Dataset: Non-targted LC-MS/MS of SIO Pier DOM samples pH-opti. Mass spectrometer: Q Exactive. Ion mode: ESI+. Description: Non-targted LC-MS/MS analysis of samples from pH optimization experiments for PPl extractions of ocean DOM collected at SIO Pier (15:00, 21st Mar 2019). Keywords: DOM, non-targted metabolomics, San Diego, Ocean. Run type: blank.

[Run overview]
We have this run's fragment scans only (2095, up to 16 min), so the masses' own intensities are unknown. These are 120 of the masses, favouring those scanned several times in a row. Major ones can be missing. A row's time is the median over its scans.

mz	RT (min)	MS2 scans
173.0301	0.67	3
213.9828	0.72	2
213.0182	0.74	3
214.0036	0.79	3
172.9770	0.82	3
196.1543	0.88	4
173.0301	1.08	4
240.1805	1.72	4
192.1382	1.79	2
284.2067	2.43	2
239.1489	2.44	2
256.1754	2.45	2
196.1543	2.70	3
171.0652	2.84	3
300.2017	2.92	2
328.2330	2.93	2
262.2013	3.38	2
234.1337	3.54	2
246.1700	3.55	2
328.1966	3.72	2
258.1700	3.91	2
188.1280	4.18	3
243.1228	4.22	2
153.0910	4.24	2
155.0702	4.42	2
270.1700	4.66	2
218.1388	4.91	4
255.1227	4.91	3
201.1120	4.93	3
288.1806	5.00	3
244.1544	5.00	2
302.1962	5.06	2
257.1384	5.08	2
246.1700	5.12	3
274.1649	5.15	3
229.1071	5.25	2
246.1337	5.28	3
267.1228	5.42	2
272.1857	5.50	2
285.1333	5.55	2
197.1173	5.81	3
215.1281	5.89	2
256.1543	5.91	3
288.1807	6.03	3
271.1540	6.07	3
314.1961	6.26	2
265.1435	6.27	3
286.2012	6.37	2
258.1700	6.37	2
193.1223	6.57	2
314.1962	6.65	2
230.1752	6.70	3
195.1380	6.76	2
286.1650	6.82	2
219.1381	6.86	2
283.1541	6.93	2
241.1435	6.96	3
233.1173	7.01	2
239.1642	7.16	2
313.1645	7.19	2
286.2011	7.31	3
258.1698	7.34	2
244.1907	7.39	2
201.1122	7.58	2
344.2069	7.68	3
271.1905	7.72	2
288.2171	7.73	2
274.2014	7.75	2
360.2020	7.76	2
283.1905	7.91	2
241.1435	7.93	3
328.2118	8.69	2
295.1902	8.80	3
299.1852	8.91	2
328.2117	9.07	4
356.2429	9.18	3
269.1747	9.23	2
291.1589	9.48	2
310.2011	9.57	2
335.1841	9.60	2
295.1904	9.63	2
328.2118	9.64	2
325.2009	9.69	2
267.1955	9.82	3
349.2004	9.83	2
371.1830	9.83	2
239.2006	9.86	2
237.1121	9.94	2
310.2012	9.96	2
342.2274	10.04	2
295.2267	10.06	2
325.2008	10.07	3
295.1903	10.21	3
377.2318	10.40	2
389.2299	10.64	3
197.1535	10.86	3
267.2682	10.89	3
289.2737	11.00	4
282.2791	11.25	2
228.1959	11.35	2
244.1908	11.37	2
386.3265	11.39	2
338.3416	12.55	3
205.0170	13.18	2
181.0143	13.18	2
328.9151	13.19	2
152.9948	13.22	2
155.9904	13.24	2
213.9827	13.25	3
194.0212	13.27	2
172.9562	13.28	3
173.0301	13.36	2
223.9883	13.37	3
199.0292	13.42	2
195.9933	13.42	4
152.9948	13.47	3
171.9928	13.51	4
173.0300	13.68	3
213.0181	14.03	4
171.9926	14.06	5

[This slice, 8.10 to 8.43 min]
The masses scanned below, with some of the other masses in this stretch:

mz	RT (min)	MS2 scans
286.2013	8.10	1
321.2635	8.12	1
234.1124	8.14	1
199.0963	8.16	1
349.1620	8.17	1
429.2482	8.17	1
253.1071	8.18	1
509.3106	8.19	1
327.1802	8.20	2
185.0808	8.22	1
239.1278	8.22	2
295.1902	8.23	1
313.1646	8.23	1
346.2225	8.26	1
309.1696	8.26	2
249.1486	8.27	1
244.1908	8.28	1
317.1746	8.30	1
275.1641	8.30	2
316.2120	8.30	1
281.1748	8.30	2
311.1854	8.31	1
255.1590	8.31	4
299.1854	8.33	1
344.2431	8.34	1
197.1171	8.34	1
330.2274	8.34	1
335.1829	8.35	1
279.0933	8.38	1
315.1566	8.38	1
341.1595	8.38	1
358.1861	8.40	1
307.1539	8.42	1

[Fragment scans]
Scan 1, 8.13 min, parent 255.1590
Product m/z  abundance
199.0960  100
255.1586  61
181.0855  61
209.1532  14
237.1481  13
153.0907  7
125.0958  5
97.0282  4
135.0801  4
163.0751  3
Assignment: Ion formula C14H23O4+; adduct and structure open.
Peak assignments:
  97.0282 C5H5O2+ loss of C9H18O2
  125.0958 C8H13O+ loss of C6H10O3
  153.0907 C9H13O2+ loss of C5H10O2
  181.0855 C10H13O3+ loss of C4H10O
  199.0960 C10H15O4+ loss of C4H8
  209.1532 C13H21O2+ loss of CH2O2
  237.1481 C14H21O3+ loss of H2O
  255.1586 C14H23O4+ precursor

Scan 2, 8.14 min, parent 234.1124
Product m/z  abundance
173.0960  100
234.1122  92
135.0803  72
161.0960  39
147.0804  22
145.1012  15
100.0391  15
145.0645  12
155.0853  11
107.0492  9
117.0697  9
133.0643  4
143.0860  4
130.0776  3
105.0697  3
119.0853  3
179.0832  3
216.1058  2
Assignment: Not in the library, but it fragments like Metaxalone (Cc1cc(C)cc(OCC2CNC(=O)O2)c1) offset by +12.0000 = +C. Likely C13H15NO3, observed as [M+H]+. The formula is firmer than the structure.
Peak assignments:
  100.0391 C4H6NO2+ loss of C9H10O
  105.0697 C8H9+ loss of C5H7NO3
  107.0492 C7H7O+ loss of C6H9NO2
  117.0697 C9H9+ loss of C4H7NO3
  119.0853 C9H11+ loss of C4H5NO3
  135.0803 C9H11O+ loss of C4H5NO2
  143.0860 C11H11+ loss of C2H5NO3
  145.0645 C10H9O+ loss of C3H7NO2
  145.1012 C11H13+ loss of C2H3NO3
  147.0804 C10H11O+ loss of C3H5NO2
  155.0853 C12H11+ loss of CH5NO3
  161.0960 C11H13O+ loss of C2H3NO2
  173.0960 C12H13O+ loss of CH3NO2
  234.1122 C13H16NO3+ precursor

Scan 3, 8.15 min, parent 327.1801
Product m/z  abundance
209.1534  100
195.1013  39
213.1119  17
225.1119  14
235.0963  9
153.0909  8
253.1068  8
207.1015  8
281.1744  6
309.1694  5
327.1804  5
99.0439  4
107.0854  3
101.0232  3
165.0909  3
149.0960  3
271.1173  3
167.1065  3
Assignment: C17H27O6+; most likely C17H26O6 as [M+H]+. No structure assigned.
Peak assignments:
  99.0439 C5H7O2+
  153.0909 C9H13O2+ loss of C8H14O4
  195.1013 C11H15O3+ loss of C6H12O3
  207.1015 C12H15O3+ loss of C5H12O3
  209.1534 C13H21O2+ loss of C4H6O4
  213.1119 C11H17O4+ loss of C6H10O2
  225.1119 C12H17O4+ loss of C5H10O2
  253.1068 C13H17O5+ loss of C4H10O
  281.1744 C16H25O4+ loss of CH2O2
  309.1694 C17H25O5+ loss of H2O
  327.1804 C17H27O6+ precursor

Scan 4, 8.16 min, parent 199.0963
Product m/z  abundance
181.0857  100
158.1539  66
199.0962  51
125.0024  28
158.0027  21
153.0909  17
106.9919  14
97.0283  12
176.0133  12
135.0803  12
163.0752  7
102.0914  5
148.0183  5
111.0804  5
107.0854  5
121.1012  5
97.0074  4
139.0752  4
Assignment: C10H15O4+; most likely C10H14O4 as [M+H]+. No structure assigned.
Peak assignments:
  97.0283 C5H5O2+ loss of C5H10O2
  107.0854 C8H11+ loss of C2H4O4
  111.0804 C7H11O+ loss of C3H4O3
  121.1012 C9H13+ loss of CH2O4
  135.0803 C9H11O+ loss of CH2O2 + H2O
  139.0752 C8H11O2+ loss of C2H4O2
  153.0909 C9H13O2+ loss of CH2O2
  163.0752 C10H11O2+ loss of 2 H2O
  181.0857 C10H13O3+ loss of H2O
  199.0962 C10H15O4+ precursor

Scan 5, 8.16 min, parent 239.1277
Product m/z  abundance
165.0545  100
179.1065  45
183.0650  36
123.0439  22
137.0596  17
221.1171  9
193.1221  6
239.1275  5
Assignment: Level 3: related to the [M+H]+ ion of 1-[3-hydroxy-2-(2-hydroxypropan-2-yl)-2,3-dihydro-1-benzofuran-5-yl]ethanone, CC(=O)c1ccc2c(c1)C(O)C(C(C)(C)O)O2, with +H2 (+2.0157 Da). Likely C13H18O4, observed as [M+H]+. Treat the relationship as a lead only.
Peak assignments:
  123.0439 C7H7O2+ loss of C6H12O2
  137.0596 C8H9O2+ loss of C5H10O2
  165.0545 C9H9O3+ loss of C4H10O
  179.1065 C11H15O2+ loss of C2H4O2
  183.0650 C9H11O4+ loss of C4H8
  193.1221 C12H17O2+ loss of CH2O2
  221.1171 C13H17O3+ loss of H2O
  239.1275 C13H19O4+ precursor

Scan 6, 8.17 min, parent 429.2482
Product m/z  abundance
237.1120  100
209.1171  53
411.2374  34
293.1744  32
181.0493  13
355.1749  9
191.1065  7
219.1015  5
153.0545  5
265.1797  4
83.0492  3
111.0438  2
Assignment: Ion formula C22H37O8+; adduct and structure open.
Peak assignments:
  153.0545 C8H9O3+
  181.0493 C9H9O4+
  191.1065 C12H15O2+
  209.1171 C12H17O3+
  219.1015 C13H15O3+
  237.1120 C13H17O4+ loss of C9H20O4
  265.1797 C16H25O3+ loss of C6H12O5
  293.1744 C17H25O4+ loss of C5H12O4
  355.1749 C18H27O7+ loss of C4H10O
  411.2374 C22H35O7+ loss of H2O

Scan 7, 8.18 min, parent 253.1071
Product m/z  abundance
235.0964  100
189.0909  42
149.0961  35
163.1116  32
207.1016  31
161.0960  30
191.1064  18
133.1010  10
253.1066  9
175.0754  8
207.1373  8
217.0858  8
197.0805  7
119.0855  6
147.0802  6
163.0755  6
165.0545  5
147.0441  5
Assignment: C13H17O5+; most likely C13H16O5 as [M+H]+. No structure assigned.
Peak assignments:
  119.0855 C9H11+ loss of C4H6O5
  133.1010 C10H13+ loss of C3H4O5
  147.0441 C9H7O2+ loss of C4H10O3
  147.0802 C10H11O+ loss of C3H6O4
  149.0961 C10H13O+ loss of C3H4O4
  161.0960 C11H13O+ loss of C2H4O4
  163.0755 C10H11O2+ loss of C3H6O3
  163.1116 C11H15O+ loss of C2H2O4
  165.0545 C9H9O3+ loss of C4H8O2
  175.0754 C11H11O2+ loss of C2H6O3
  189.0909 C12H13O2+ loss of CH2O2 + H2O
  191.1064 C12H15O2+ loss of CH2O3
  197.0805 C10H13O4+ loss of C3H4O
  207.1016 C12H15O3+ loss of CH2O2
  217.0858 C13H13O3+ loss of 2 H2O
  235.0964 C13H15O4+ loss of H2O
  253.1066 C13H17O5+ precursor

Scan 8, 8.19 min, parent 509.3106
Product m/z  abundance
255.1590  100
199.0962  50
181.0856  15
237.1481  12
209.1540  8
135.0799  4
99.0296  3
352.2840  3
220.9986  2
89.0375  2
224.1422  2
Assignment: C28H45O8+: either [2M+H]+ of C14H22O4, whose ion is the main fragment, or one molecule of that size.
Peak assignments:
  181.0856 C10H13O3+
  199.0962 C10H15O4+
  209.1540 C13H21O2+
  237.1481 C14H21O3+
  255.1590 C14H23O4+

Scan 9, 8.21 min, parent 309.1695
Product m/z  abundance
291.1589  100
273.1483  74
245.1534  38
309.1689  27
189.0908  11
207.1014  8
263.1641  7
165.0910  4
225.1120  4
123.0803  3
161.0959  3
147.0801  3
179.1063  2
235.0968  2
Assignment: Ion formula C17H25O5+; adduct and structure open.
Peak assignments:
  189.0908 C12H13O2+ loss of C5H12O3
  207.1014 C12H15O3+ loss of C5H10O2
  245.1534 C16H21O2+ loss of CH2O2 + H2O
  263.1641 C16H23O3+ loss of CH2O2
  273.1483 C17H21O3+ loss of 2 H2O
  291.1589 C17H23O4+ loss of H2O
  309.1689 C17H25O5+ precursor

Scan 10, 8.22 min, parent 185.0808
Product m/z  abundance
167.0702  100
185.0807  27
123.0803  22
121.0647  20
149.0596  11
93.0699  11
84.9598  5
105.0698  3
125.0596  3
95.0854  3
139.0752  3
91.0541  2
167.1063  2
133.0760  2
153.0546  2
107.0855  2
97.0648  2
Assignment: Ion formula C9H13O4+; adduct and structure open.
Peak assignments:
  93.0699 C7H9+ loss of C2H4O4
  121.0647 C8H9O+ loss of CH2O2 + H2O
  149.0596 C9H9O2+ loss of 2 H2O
  167.0702 C9H11O3+ loss of H2O
  185.0807 C9H13O4+ precursor

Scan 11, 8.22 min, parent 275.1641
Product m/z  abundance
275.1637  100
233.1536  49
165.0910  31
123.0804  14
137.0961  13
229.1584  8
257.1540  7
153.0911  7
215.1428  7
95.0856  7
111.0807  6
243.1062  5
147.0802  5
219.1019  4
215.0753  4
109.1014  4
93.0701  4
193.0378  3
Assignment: Ion formula C17H23O3+; adduct and structure open.
Peak assignments:
  93.0701 C7H9+ loss of C10H14O3
  95.0856 C7H11+ loss of C10H12O3
  109.1014 C8H13+ loss of C9H10O3
  111.0807 C7H11O+ loss of C10H12O2
  137.0961 C9H13O+ loss of C8H10O2
  147.0802 C10H11O+ loss of C7H12O2
  153.0911 C9H13O2+ loss of C8H10O
  165.0910 C10H13O2+ loss of C7H10O
  215.1428 C15H19O+ loss of C2H4O2
  219.1019 C13H15O3+ loss of C4H8
  229.1584 C16H21O+ loss of CH2O2
  233.1536 C15H21O2+ loss of C2H2O
  257.1540 C17H21O2+ loss of H2O
  275.1637 C17H23O3+ precursor

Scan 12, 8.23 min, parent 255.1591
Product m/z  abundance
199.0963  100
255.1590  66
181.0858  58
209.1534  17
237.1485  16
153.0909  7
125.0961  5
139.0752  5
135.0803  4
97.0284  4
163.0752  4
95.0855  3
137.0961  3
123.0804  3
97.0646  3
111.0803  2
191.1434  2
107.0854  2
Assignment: Ion formula C14H23O4+; adduct and structure open.
Peak assignments:
  97.0284 C5H5O2+ loss of C9H18O2
  125.0961 C8H13O+ loss of C6H10O3
  135.0803 C9H11O+ loss of C5H12O3
  139.0752 C8H11O2+ loss of C6H12O2
  153.0909 C9H13O2+ loss of C5H10O2
  181.0858 C10H13O3+ loss of C4H10O
  199.0963 C10H15O4+ loss of C4H8
  209.1534 C13H21O2+ loss of CH2O2
  237.1485 C14H21O3+ loss of H2O
  255.1590 C14H23O4+ precursor

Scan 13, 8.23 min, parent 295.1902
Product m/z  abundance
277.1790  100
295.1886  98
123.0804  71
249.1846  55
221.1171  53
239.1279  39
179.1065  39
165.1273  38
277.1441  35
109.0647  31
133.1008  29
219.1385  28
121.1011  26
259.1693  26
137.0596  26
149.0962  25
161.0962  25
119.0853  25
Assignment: C17H27O4+; most likely C17H26O4 as [M+H]+. No structure assigned.
Peak assignments:
  109.0647 C7H9O+ loss of C10H18O3
  119.0853 C9H11+ loss of C8H16O4
  121.1011 C9H13+ loss of C8H14O4
  133.1008 C10H13+ loss of C7H14O4
  137.0596 C8H9O2+ loss of C9H18O2
  149.0962 C10H13O+ loss of C7H14O3
  161.0962 C11H13O+ loss of C6H14O3
  165.1273 C11H17O+ loss of C6H10O3
  179.1065 C11H15O2+ loss of C6H12O2
  219.1385 C14H19O2+ loss of C3H8O2
  221.1171 C13H17O3+ loss of C4H10O
  239.1279 C13H19O4+ loss of C4H8
  249.1846 C16H25O2+ loss of CH2O2
  259.1693 C17H23O2+ loss of 2 H2O
  277.1790 C17H25O3+ loss of H2O
  295.1886 C17H27O4+ precursor

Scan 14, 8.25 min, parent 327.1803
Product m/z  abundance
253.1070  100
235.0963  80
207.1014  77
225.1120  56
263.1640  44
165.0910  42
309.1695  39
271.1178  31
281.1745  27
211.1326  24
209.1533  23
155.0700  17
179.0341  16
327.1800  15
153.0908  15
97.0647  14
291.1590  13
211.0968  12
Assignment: Ion formula C17H27O6+; adduct and structure open.
Peak assignments:
  97.0647 C6H9O+
  153.0908 C9H13O2+ loss of C8H14O4
  155.0700 C8H11O3+ loss of C9H16O3
  165.0910 C10H13O2+ loss of C7H14O4
  179.0341 C9H7O4+
  207.1014 C12H15O3+ loss of C5H12O3
  209.1533 C13H21O2+ loss of C4H6O4
  211.0968 C11H15O4+ loss of C6H12O2
  211.1326 C12H19O3+ loss of C5H8O3
  225.1120 C12H17O4+ loss of C5H10O2
  253.1070 C13H17O5+ loss of C4H10O
  263.1640 C16H23O3+ loss of CH2O2 + H2O
  271.1178 C13H19O6+ loss of C4H8
  281.1745 C16H25O4+ loss of CH2O2
  291.1590 C17H23O4+ loss of 2 H2O
  309.1695 C17H25O5+ loss of H2O
  327.1800 C17H27O6+ precursor

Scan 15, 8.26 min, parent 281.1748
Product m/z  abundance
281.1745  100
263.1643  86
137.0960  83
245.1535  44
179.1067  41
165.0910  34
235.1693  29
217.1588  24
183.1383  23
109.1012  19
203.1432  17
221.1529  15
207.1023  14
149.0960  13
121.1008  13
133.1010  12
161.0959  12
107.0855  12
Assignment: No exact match. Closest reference: artemisinin, CC1CCC2C(C)C(=O)OC3OC4(C)CCC1C32OO4 ([M+H-H2O]+ 265.1434), shifted by +16.0313 (+CH4). Ion formula C16H25O4+. Treat the relationship as a lead only.
Peak assignments:
  107.0855 C8H11+ loss of C8H14O4
  109.1012 C8H13+ loss of C8H12O4
  121.1008 C9H13+ loss of C7H12O4
  133.1010 C10H13+ loss of C6H12O4
  137.0960 C9H13O+ loss of C7H12O3
  149.0960 C10H13O+ loss of C6H12O3
  161.0959 C11H13O+ loss of C5H12O3
  165.0910 C10H13O2+ loss of C6H12O2
  179.1067 C11H15O2+ loss of C5H10O2
  203.1432 C14H19O+ loss of C2H6O3
  207.1023 C12H15O3+ loss of C4H10O
  217.1588 C15H21O+ loss of CH2O2 + H2O
  221.1529 C14H21O2+ loss of C2H4O2
  235.1693 C15H23O2+ loss of CH2O2
  245.1535 C16H21O2+ loss of 2 H2O
  263.1643 C16H23O3+ loss of H2O
  281.1745 C16H25O4+ precursor

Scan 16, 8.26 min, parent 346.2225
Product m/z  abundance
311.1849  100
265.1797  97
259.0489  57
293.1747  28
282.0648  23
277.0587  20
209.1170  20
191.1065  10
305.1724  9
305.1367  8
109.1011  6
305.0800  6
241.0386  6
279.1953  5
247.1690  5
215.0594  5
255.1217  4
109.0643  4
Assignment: Ion formula probably C17H32NO6+. The call may need more than this one scan.
Peak assignments:
  109.1011 C8H13+
  247.1690 C16H23O2+
  265.1797 C16H25O3+
  293.1747 C17H25O4+ loss of 2 H2O + NH3
  311.1849 C17H27O5+ loss of H2O + NH3

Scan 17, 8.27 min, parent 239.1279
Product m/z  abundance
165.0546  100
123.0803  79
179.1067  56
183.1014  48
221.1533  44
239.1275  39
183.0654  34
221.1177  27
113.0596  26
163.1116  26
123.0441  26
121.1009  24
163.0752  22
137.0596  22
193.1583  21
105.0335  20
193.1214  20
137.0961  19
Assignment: Ion formula C13H19O4+; adduct and structure open.
Peak assignments:
  105.0335 C7H5O+ loss of C6H14O3
  113.0596 C6H9O2+ loss of C7H10O2
  121.1009 C9H13+ loss of C4H6O4
  123.0441 C7H7O2+ loss of C6H12O2
  137.0596 C8H9O2+ loss of C5H10O2
  137.0961 C9H13O+ loss of C4H6O3
  163.0752 C10H11O2+ loss of C3H8O2
  163.1116 C11H15O+ loss of C2H4O3
  165.0546 C9H9O3+ loss of C4H10O
  179.1067 C11H15O2+ loss of C2H4O2
  183.0654 C9H11O4+ loss of C4H8
  183.1014 C10H15O3+ loss of C3H4O
  193.1214 C12H17O2+ loss of CH2O2
  221.1177 C13H17O3+ loss of H2O
  239.1275 C13H19O4+ precursor

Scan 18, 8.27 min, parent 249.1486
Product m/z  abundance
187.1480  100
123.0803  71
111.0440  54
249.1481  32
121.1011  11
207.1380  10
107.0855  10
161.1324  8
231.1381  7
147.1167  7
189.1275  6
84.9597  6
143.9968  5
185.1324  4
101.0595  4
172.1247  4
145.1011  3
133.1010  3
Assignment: Ion formula C15H21O3+; adduct and structure open.
Peak assignments:
  107.0855 C8H11+ loss of C7H10O3
  111.0440 C6H7O2+ loss of C9H14O
  121.1011 C9H13+ loss of C6H8O3
  147.1167 C11H15+ loss of C4H6O3
  161.1324 C12H17+ loss of C3H4O3
  187.1480 C14H19+ loss of CH2O3
  189.1275 C13H17O+ loss of C2H4O2
  207.1380 C13H19O2+ loss of C2H2O
  231.1381 C15H19O2+ loss of H2O
  249.1481 C15H21O3+ precursor

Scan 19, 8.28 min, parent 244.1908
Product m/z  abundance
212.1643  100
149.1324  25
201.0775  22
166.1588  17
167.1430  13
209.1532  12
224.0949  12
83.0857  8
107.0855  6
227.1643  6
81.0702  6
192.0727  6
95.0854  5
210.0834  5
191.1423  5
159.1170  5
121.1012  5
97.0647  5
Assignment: C13H26NO3+; most likely C13H25NO3 as [M+H]+. No structure assigned. Likely class: Fatty Acyls.
Peak assignments:
  81.0702 C6H9+ loss of C7H17NO3
  83.0857 C6H11+ loss of C7H15NO3
  95.0854 C7H11+ loss of C6H15NO3
  97.0647 C6H9O+ loss of C7H17NO2
  107.0855 C8H11+
  121.1012 C9H13+
  149.1324 C11H17+
  159.1170 C12H15+
  166.1588 C11H20N+ loss of C2H6O3
  167.1430 C11H19O+ loss of C2H7NO2
  191.1423 C13H19O+ loss of 2 H2O + NH3
  209.1532 C13H21O2+ loss of H2O + NH3
  212.1643 C12H22NO2+ loss of CH4O
  227.1643 C13H23O3+ loss of NH3

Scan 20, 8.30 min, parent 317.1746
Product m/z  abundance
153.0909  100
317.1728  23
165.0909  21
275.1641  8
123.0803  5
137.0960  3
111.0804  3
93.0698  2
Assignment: C19H25O4+; most likely C19H24O4 as [M+H]+. No structure assigned.
Peak assignments:
  153.0909 C9H13O2+ loss of C10H12O2
  165.0909 C10H13O2+ loss of C9H12O2
  275.1641 C17H23O3+ loss of C2H2O
  317.1728 C19H25O4+ precursor

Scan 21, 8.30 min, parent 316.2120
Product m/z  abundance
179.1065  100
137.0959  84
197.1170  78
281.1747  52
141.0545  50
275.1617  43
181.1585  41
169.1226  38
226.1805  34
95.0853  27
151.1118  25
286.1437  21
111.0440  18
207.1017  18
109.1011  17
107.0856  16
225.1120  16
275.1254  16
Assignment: Ion formula C16H30NO5+; adduct and structure open.
Peak assignments:
  95.0853 C7H11+
  107.0856 C8H11+
  109.1011 C8H13+
  111.0440 C6H7O2+
  137.0959 C9H13O+ loss of C7H17NO4
  141.0545 C7H9O3+ loss of C9H21NO2
  151.1118 C10H15O+ loss of C6H15NO4
  169.1226 C10H17O2+ loss of C6H13NO3
  181.1585 C12H21O+ loss of C4H9NO4
  197.1170 C11H17O3+ loss of C5H13NO2
  226.1805 C13H24NO2+ loss of C3H6O3
  281.1747 C16H25O4+ loss of H2O + NH3

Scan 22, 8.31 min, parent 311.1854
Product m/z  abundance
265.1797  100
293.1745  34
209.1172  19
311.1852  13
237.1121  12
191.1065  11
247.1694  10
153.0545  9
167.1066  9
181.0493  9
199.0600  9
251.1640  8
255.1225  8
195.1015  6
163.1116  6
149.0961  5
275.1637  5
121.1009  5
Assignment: Ion formula C17H27O5+; adduct and structure open.
Peak assignments:
  121.1009 C9H13+ loss of C8H14O5
  149.0961 C10H13O+ loss of C7H14O4
  153.0545 C8H9O3+ loss of C9H18O2
  163.1116 C11H15O+ loss of C6H12O4
  167.1066 C10H15O2+ loss of C7H12O3
  181.0493 C9H9O4+ loss of C8H18O
  191.1065 C12H15O2+ loss of C5H12O3
  195.1015 C11H15O3+ loss of C6H12O2
  199.0600 C9H11O5+ loss of C8H16
  209.1172 C12H17O3+ loss of C5H10O2
  237.1121 C13H17O4+ loss of C4H10O
  247.1694 C16H23O2+ loss of CH2O2 + H2O
  251.1640 C15H23O3+ loss of C2H4O2
  255.1225 C13H19O5+ loss of C4H8
  265.1797 C16H25O3+ loss of CH2O2
  275.1637 C17H23O3+ loss of 2 H2O
  293.1745 C17H25O4+ loss of H2O
  311.1852 C17H27O5+ precursor

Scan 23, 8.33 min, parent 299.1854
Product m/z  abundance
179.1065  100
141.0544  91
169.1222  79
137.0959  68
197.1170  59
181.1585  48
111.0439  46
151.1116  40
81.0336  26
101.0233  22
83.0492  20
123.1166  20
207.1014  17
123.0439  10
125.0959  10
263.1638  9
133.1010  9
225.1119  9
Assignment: Ion formula C16H27O5+; adduct and structure open.
Peak assignments:
  81.0336 C5H5O+
  83.0492 C5H7O+
  101.0233 C4H5O3+ loss of C12H22O2
  111.0439 C6H7O2+ loss of C10H20O3
  123.0439 C7H7O2+ loss of C9H20O3
  123.1166 C9H15+ loss of C7H12O5
  125.0959 C8H13O+ loss of C8H14O4
  133.1010 C10H13+ loss of C6H14O5
  137.0959 C9H13O+ loss of C7H14O4
  141.0544 C7H9O3+ loss of C9H18O2
  151.1116 C10H15O+ loss of C6H12O4
  169.1222 C10H17O2+ loss of C6H10O3
  179.1065 C11H15O2+ loss of C5H12O3
  181.1585 C12H21O+ loss of C4H6O4
  197.1170 C11H17O3+ loss of C5H10O2
  225.1119 C12H17O4+ loss of C4H10O
  263.1638 C16H23O3+ loss of 2 H2O

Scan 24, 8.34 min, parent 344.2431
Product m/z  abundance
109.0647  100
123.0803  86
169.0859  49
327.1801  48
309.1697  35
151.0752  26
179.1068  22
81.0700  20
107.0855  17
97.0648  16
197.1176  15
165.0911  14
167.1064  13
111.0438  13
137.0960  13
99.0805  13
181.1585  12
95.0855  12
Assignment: C18H34NO5+; most likely C18H30O5 as [M+NH4]+. No structure assigned.
Peak assignments:
  81.0700 C6H9+
  95.0855 C7H11+
  97.0648 C6H9O+
  99.0805 C6H11O+
  107.0855 C8H11+
  109.0647 C7H9O+
  111.0438 C6H7O2+
  137.0960 C9H13O+
  151.0752 C9H11O2+
  165.0911 C10H13O2+
  167.1064 C10H15O2+ loss of C8H19NO3
  169.0859 C9H13O3+ loss of C9H21NO2
  179.1068 C11H15O2+
  181.1585 C12H21O+ loss of C6H13NO4
  197.1176 C11H17O3+ loss of C7H17NO2

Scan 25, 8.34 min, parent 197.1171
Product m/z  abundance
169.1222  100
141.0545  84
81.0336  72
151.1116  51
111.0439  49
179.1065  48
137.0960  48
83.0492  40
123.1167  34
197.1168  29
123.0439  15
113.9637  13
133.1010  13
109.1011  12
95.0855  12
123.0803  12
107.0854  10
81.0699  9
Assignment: Ion formula C11H17O3+; adduct and structure open.
Peak assignments:
  81.0336 C5H5O+ loss of C6H12O2
  81.0699 C6H9+ loss of C5H8O3
  83.0492 C5H7O+ loss of C6H10O2
  95.0855 C7H11+ loss of C4H6O3
  107.0854 C8H11+ loss of C3H6O3
  109.1011 C8H13+ loss of C3H4O3
  111.0439 C6H7O2+ loss of C5H10O
  123.0439 C7H7O2+ loss of C4H10O
  123.1167 C9H15+ loss of C2H2O3
  133.1010 C10H13+ loss of CH2O2 + H2O
  137.0960 C9H13O+ loss of C2H4O2
  141.0545 C7H9O3+ loss of C4H8
  151.1116 C10H15O+ loss of CH2O2
  169.1222 C10H17O2+ loss of CO
  179.1065 C11H15O2+ loss of H2O
  197.1168 C11H17O3+ precursor

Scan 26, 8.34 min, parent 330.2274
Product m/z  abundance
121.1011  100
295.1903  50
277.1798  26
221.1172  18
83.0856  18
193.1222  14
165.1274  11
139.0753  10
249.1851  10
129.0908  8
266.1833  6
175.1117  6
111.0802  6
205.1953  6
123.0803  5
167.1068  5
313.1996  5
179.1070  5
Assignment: C17H32NO5+; most likely C17H28O5 as [M+NH4]+. No structure assigned.
Peak assignments:
  83.0856 C6H11+
  111.0802 C7H11O+
  121.1011 C9H13+
  129.0908 C7H13O2+
  139.0753 C8H11O2+ loss of C9H21NO3
  165.1274 C11H17O+ loss of C6H15NO4
  167.1068 C10H15O2+ loss of C7H17NO3
  175.1117 C12H15O+
  179.1070 C11H15O2+
  205.1953 C15H25+ loss of C2H7NO5
  249.1851 C16H25O2+
  277.1798 C17H25O3+ loss of 2 H2O + NH3
  295.1903 C17H27O4+ loss of H2O + NH3
Chance of each structure for C17H28O5 [M+NH4]+:
  7% Neomethynolide, CC1CC(C)C(O)C(C)C(=O)OC(C(C)O)C(C)C=CC1=O
  5% Methynolide, CCC1OC(=O)C(C)C(O)C(C)CC(C)C(=O)C=CC1(C)O
  4% CCC1OC(=O)C(C)C(O)C(C)CC(C)(O)C(=O)C=CC1C
  84% other

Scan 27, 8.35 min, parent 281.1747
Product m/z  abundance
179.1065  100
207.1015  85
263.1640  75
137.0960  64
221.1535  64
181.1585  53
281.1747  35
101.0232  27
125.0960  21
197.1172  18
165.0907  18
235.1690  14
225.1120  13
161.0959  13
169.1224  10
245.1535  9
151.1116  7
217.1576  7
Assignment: Ion formula C16H25O4+; adduct and structure open.
Peak assignments:
  101.0232 C4H5O3+ loss of C12H20O
  125.0960 C8H13O+ loss of C8H12O3
  137.0960 C9H13O+ loss of C7H12O3
  151.1116 C10H15O+ loss of C6H10O3
  161.0959 C11H13O+ loss of C5H12O3
  165.0907 C10H13O2+ loss of C6H12O2
  169.1224 C10H17O2+ loss of C6H8O2
  179.1065 C11H15O2+ loss of C5H10O2
  181.1585 C12H21O+ loss of C4H4O3
  197.1172 C11H17O3+ loss of C5H8O
  207.1015 C12H15O3+ loss of C4H10O
  217.1576 C15H21O+ loss of CH2O2 + H2O
  221.1535 C14H21O2+ loss of C2H4O2
  225.1120 C12H17O4+ loss of C4H8
  235.1690 C15H23O2+ loss of CH2O2
  245.1535 C16H21O2+ loss of 2 H2O
  263.1640 C16H23O3+ loss of H2O
  281.1747 C16H25O4+ precursor

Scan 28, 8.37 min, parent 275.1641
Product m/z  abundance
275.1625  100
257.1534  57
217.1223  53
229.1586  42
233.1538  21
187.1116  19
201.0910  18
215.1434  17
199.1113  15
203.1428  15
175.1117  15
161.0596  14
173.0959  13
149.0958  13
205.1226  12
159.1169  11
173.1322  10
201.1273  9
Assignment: Ion formula C17H23O3+; adduct and structure open.
Peak assignments:
  149.0958 C10H13O+ loss of C7H10O2
  159.1169 C12H15+ loss of C5H8O3
  161.0596 C10H9O2+ loss of C7H14O
  173.0959 C12H13O+ loss of C5H10O2
  173.1322 C13H17+ loss of C4H6O3
  175.1117 C12H15O+ loss of C5H8O2
  187.1116 C13H15O+ loss of C4H8O2
  199.1113 C14H15O+ loss of C3H8O2
  201.0910 C13H13O2+ loss of C4H10O
  201.1273 C14H17O+ loss of C3H6O2
  203.1428 C14H19O+ loss of C3H4O2
  205.1226 C13H17O2+ loss of C4H6O
  215.1434 C15H19O+ loss of C2H4O2
  217.1223 C14H17O2+ loss of C3H6O
  229.1586 C16H21O+ loss of CH2O2
  233.1538 C15H21O2+ loss of C2H2O
  257.1534 C17H21O2+ loss of H2O
  275.1625 C17H23O3+ precursor

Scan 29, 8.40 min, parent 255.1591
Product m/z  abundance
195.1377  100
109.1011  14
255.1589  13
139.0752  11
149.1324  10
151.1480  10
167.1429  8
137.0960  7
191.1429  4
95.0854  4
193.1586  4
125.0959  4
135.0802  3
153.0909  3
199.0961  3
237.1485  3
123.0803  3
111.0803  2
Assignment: Ion formula C14H23O4+; adduct and structure open.
Peak assignments:
  95.0854 C7H11+ loss of C7H12O4
  109.1011 C8H13+ loss of C6H10O4
  137.0960 C9H13O+ loss of C5H10O3
  139.0752 C8H11O2+ loss of C6H12O2
  149.1324 C11H17+ loss of C3H6O4
  151.1480 C11H19+ loss of C3H4O4
  167.1429 C11H19O+ loss of C3H4O3
  191.1429 C13H19O+ loss of CH2O2 + H2O
  195.1377 C12H19O2+ loss of C2H4O2
  255.1589 C14H23O4+ precursor

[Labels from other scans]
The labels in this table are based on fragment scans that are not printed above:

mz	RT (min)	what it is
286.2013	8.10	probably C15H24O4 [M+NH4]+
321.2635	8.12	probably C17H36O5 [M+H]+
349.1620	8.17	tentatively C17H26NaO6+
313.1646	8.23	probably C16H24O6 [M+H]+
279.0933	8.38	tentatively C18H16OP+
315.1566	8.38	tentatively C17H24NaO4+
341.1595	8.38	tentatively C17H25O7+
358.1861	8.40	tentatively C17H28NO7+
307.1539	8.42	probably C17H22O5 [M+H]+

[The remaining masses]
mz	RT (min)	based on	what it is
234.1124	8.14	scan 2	probably C13H15NO3 [M+H]+
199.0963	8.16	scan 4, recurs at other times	probably C10H14O4 [M+H]+ (perhaps background, or a peak's tail)
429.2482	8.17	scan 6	C22H37O8+
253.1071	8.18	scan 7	probably C13H16O5 [M+H]+
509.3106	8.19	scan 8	C28H45O8+
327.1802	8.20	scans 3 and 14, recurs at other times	probably C17H26O6 [M+H]+ (perhaps background, or a peak's tail)
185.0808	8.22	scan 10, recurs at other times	C9H13O4+ (perhaps background, or a peak's tail)
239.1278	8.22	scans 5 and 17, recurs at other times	probably C13H18O4 [M+H]+ (perhaps background, or a peak's tail)
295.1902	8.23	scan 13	probably C17H26O4 [M+H]+
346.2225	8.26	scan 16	tentatively C17H32NO6+
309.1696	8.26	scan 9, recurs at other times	C17H25O5+ (perhaps background, or a peak's tail)
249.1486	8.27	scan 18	C15H21O3+
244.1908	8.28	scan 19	probably C13H25NO3 [M+H]+
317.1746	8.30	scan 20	probably C19H24O4 [M+H]+
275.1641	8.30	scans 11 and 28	C17H23O3+
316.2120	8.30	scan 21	C16H30NO5+
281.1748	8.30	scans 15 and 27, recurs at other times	C16H25O4+ (perhaps background, or a peak's tail)
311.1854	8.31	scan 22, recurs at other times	C17H27O5+ (perhaps background, or a peak's tail)
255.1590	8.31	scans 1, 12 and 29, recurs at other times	C14H23O4+ (perhaps background, or a peak's tail)
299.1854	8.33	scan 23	C16H27O5+
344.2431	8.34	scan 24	probably C18H30O5 [M+NH4]+
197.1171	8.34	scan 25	C11H17O3+
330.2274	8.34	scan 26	probably C17H28O5 [M+NH4]+
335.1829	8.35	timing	probably [M+Na]+ of the molecule that gives 330.2274 (C17H28O5)

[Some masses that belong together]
- At 8.34 min, 2 masses probably come from one molecule, C17H28O5: 330.2274 [M+NH4]+ and 335.1829 [M+Na]+.